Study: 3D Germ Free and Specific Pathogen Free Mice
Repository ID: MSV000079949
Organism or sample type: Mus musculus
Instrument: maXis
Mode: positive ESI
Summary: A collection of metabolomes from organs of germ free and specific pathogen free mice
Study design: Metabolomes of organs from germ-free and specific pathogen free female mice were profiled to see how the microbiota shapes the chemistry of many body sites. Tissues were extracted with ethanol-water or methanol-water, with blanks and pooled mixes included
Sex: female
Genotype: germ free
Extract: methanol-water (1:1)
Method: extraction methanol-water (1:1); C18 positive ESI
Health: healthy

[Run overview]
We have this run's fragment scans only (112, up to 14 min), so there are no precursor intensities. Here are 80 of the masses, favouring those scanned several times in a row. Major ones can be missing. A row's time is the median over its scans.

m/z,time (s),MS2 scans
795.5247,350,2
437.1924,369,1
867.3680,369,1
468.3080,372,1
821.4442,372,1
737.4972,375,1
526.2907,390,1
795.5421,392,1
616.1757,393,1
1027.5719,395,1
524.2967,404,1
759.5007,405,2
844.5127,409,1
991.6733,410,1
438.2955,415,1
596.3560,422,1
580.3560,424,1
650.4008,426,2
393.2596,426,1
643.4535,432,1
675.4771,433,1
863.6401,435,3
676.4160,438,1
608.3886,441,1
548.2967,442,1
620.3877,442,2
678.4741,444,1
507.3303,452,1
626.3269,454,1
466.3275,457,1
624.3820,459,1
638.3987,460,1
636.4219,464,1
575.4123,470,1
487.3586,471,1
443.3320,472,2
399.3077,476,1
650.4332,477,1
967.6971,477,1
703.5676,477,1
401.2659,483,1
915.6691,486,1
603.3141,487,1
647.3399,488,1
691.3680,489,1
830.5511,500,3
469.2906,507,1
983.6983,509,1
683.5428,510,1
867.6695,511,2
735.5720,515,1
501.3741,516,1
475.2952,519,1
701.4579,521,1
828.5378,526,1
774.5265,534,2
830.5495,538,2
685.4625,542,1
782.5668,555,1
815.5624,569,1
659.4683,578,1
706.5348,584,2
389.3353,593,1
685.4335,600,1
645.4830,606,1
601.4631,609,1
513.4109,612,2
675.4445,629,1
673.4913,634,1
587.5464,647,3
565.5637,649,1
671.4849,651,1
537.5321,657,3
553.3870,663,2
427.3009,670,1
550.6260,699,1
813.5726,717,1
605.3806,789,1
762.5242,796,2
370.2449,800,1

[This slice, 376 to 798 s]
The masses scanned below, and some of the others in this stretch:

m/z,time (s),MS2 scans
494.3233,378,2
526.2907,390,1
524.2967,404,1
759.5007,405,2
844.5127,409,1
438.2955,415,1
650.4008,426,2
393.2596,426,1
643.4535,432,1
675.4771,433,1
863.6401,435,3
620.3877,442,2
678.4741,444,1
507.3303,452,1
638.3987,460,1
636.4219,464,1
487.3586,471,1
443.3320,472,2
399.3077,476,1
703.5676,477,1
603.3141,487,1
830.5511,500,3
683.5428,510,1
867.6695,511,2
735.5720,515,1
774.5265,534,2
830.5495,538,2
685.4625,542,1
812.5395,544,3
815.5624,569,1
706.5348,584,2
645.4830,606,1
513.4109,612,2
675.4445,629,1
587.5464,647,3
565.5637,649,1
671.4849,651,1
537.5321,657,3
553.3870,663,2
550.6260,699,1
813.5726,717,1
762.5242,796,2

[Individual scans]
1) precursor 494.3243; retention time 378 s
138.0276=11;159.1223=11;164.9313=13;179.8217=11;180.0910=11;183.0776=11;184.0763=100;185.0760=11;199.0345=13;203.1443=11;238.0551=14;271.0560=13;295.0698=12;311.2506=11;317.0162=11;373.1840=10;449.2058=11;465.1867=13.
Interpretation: Tentatively the lipid LPC 16:1 (C24H48NO7P, [M+H]+).

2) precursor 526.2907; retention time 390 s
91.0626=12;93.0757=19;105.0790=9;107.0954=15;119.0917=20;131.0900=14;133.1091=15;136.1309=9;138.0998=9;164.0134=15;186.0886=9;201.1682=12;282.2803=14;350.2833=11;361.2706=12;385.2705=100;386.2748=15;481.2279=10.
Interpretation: [M+H]+ of LPE 22:6, C27H44NO7P (rule-based lipid annotation).
Annotated peaks: 282.2803 = C18H36NO+; 186.0886 = C5H17NO4P+

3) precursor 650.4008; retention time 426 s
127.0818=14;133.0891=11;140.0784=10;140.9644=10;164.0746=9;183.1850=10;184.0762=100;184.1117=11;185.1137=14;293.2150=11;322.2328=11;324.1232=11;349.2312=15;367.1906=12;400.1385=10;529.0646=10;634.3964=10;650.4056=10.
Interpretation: Best ion formula, uncertain: C32H61NO10P+. A better scan would help confirm this.
Annotated peaks: 650.4056 = C32H61NO10P+ (precursor); 400.1385 = C14H27NO10P+; 324.1232 = C19H18NO4+; 293.2150 = C21H27N+•; 184.1117 = C13H14N+; 133.0891 = C9H11N+•

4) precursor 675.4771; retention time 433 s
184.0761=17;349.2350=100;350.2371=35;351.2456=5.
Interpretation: Best ion formula, uncertain: C38H68NaO8+.
Annotated peaks: 349.2350 = C19H34NaO4+

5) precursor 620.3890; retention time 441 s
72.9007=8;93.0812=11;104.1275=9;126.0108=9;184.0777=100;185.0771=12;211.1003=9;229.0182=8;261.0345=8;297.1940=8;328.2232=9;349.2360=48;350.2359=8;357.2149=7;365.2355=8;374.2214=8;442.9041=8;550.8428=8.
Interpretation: Best ion formula, uncertain: C31H59NO9P+. A better scan would help confirm this. Some main peaks are unassigned, so the spectrum may be mixed.

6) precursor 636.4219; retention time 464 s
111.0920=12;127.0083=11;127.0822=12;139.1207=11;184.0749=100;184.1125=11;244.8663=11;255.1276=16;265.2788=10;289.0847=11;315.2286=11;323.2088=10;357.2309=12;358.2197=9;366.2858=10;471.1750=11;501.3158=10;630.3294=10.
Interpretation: Best ion formula, uncertain: C32H63NO9P+. A better scan would help confirm this.
Annotated peaks: 501.3158 = C23H50O9P+; 366.2858 = C18H40NO6+; 184.1125 = C13H14N+

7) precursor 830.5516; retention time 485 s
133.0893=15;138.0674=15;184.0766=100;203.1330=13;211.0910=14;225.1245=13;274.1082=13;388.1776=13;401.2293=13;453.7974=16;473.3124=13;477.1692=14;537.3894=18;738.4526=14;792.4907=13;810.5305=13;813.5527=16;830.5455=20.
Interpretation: Best ion formula, uncertain: C44H81NO11P+. A better scan would help confirm this.
Annotated peaks: 813.5527 = C44H80NO10P+•; 537.3894 = C28H58O7P+; 473.3124 = C25H45O8+; 401.2293 = C17H38O8P+; 388.1776 = C21H26NO6+; 274.1082 = C15H16NO4+; 225.1245 = C9H22O4P+; 133.0893 = C9H11N+•

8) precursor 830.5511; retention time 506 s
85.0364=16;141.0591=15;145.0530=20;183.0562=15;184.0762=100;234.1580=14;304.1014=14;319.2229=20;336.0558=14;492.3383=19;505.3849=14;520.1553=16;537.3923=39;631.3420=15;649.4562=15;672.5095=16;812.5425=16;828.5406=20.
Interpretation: Best ion formula, uncertain: C44H81NO11P+.
Annotated peaks: 812.5425 = C44H79NO10P+ (loss of H2O); 672.5095 = C41H71NO4P+; 537.3923 = C28H58O7P+; 492.3383 = C29H49O4P+•; 145.0530 = C9H7NO+•

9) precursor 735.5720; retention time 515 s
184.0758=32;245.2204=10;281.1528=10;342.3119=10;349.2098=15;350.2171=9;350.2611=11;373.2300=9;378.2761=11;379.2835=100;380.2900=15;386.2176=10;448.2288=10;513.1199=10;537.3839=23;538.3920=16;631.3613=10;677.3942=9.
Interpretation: Tentative formulas, best first: C39H79N2O10+ 0.12. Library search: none.

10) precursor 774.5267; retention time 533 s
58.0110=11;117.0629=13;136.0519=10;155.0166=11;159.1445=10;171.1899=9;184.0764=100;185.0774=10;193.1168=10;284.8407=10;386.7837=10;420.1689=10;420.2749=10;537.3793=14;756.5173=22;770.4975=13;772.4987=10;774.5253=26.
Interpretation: Probably PS 35:2, C41H76NO10P, as [M+H]+.
Annotated peaks: 774.5253 = C41H77NO10P+ (precursor); 756.5173 = C41H75NO9P+ (loss of H2O); 537.3793 = C31H53O7+; 420.2749 = C24H38NO5+

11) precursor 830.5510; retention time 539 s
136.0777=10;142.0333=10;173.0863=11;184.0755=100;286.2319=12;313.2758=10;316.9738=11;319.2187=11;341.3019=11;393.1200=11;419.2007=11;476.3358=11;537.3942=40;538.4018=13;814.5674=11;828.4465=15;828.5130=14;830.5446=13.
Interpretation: Best ion formula, uncertain: C44H81NO11P+.
Annotated peaks: 830.5446 = C44H81NO11P+ (precursor); 538.4018 = C31H57NO4P+; 476.3358 = C28H46NO5+; 313.2758 = C22H35N+•

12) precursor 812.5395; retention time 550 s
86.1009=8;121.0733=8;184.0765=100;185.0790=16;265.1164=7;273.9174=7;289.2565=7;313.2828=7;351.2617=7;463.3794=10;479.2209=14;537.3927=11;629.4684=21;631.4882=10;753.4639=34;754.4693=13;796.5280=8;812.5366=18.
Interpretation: Best ion formula, uncertain: C44H79NO10P+.
Annotated peaks: 812.5366 = C44H79NO10P+ (precursor); 629.4684 = C39H66O4P+; 537.3927 = C28H58O7P+; 463.3794 = C29H51O4+

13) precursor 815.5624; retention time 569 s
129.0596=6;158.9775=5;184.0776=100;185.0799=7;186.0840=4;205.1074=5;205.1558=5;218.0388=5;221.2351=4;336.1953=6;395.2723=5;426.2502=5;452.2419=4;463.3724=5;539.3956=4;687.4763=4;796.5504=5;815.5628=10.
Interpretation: Best ion formula, uncertain: C44H81NO10P+. What was isolated is the M+1 isotope of that ion.

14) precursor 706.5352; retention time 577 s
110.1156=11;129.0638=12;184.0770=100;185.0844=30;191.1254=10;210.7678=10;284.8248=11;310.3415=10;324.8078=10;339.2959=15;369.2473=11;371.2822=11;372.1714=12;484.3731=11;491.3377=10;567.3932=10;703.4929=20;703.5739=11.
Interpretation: Best ion formula, uncertain: C38H77NO8P+.

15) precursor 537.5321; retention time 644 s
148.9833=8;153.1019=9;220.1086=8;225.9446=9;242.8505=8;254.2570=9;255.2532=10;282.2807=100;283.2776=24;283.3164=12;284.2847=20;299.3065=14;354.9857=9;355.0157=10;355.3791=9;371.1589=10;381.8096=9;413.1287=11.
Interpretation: Best ion formula, uncertain: C34H69N2O2+. A better scan would help confirm this.
Annotated peaks: 299.3065 = C18H39N2O+; 282.2807 = C18H36NO+; 153.1019 = C8H13N2O+
Ranked candidates for C34H68N2O2 [M+H]+: N-[2-(hexadecanoylamino)ethyl]hexadecanamide, CCCCCCCCCCCCCCCC(=O)NCCNC(=O)CCCCCCCCCCCCCCC, p=0.23; 2-hexyl-N-[2-(2-hexyldecanoylamino)ethyl]decanamide, CCCCCCCCC(CCCCCC)C(=O)NCCNC(=O)C(CCCCCC)CCCCCCCC, p=0.07; 2-pentyl-N-[2-(2-pentylundecanoylamino)ethyl]undecanamide, CCCCCCCCCC(CCCCC)C(=O)NCCNC(=O)C(CCCCC)CCCCCCCCC, p=0.03; other, p=0.67

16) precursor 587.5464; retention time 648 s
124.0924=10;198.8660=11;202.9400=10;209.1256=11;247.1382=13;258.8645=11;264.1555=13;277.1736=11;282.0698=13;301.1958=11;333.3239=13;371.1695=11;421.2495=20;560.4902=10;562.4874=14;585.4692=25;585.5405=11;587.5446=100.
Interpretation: Best ion formula, uncertain: C36H72N2NaO2+. This ion alone may not settle the call.

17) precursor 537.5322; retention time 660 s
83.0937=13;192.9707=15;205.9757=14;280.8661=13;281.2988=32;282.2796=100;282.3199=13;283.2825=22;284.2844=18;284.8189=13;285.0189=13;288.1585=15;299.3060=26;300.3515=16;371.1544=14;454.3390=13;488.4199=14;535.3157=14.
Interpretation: Best ion formula, uncertain: C34H69N2O2+. Some main peaks are unassigned, so the spectrum may be mixed.

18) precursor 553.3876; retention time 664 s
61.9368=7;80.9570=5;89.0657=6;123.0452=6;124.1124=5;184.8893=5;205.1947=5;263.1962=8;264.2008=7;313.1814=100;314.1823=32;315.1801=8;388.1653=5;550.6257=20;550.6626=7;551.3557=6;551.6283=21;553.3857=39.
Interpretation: Tentatively vitamin e succinate, Cc1c(C)c2c(c(C)c1OC(=O)CCC(=O)O)CCC(C)(CCCC(C)CCCC(C)CCCC(C)C)O2 or a related isomer (C33H54O5, [M+Na]+). A better scan would help confirm this.
Annotated peaks: 553.3857 = C33H54NaO5+ (precursor); 313.1814 = C20H25O3+; 205.1947 = C15H25+

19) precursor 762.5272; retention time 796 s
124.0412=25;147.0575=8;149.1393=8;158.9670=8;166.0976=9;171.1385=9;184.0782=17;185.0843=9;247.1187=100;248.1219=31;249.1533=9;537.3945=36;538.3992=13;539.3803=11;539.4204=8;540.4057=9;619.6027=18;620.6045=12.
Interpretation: The ion is C40H77NO10P+. A better scan would help confirm this.
Annotated peaks: 540.4057 = C27H59NO7P+; 539.4204 = C32H60O4P+; 247.1187 = C11H19O6+; 171.1385 = C10H19O2+

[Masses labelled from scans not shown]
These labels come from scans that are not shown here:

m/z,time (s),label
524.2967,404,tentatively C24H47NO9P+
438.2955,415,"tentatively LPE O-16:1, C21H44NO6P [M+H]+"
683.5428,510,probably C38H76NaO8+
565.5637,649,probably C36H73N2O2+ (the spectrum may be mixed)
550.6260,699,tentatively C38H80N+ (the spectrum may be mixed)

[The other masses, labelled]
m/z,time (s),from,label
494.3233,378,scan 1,"tentatively LPC 16:1, C24H48NO7P [M+H]+"
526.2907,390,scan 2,"LPE 22:6, C27H44NO7P [M+H]+"
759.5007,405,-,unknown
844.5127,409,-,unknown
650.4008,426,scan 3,tentatively C32H61NO10P+
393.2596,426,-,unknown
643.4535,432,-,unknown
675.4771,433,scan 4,tentatively C38H68NaO8+
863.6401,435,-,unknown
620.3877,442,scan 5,tentatively C31H59NO9P+ (the spectrum may be mixed)
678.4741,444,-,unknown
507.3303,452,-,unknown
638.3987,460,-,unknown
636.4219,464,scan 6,tentatively C32H63NO9P+
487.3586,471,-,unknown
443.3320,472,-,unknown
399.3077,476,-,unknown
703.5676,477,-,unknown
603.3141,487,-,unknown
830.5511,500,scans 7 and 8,tentatively C44H81NO11P+
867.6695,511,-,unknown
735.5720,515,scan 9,unknown
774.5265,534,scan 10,"likely PS 35:2, C41H76NO10P [M+H]+"
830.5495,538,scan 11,tentatively C44H81NO11P+
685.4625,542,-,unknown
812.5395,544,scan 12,tentatively C44H79NO10P+
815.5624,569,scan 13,perhaps an isotope peak of C44H81NO10P+
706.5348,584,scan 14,tentatively C38H77NO8P+
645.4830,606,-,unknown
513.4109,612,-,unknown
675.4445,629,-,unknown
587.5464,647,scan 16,tentatively C36H72N2NaO2+
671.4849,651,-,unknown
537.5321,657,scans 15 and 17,tentatively C34H69N2O2+
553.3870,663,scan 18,"tentatively vitamin e succinate or an isomer, C33H54O5 [M+Na]+"
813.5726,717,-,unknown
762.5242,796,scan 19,probably C40H77NO10P+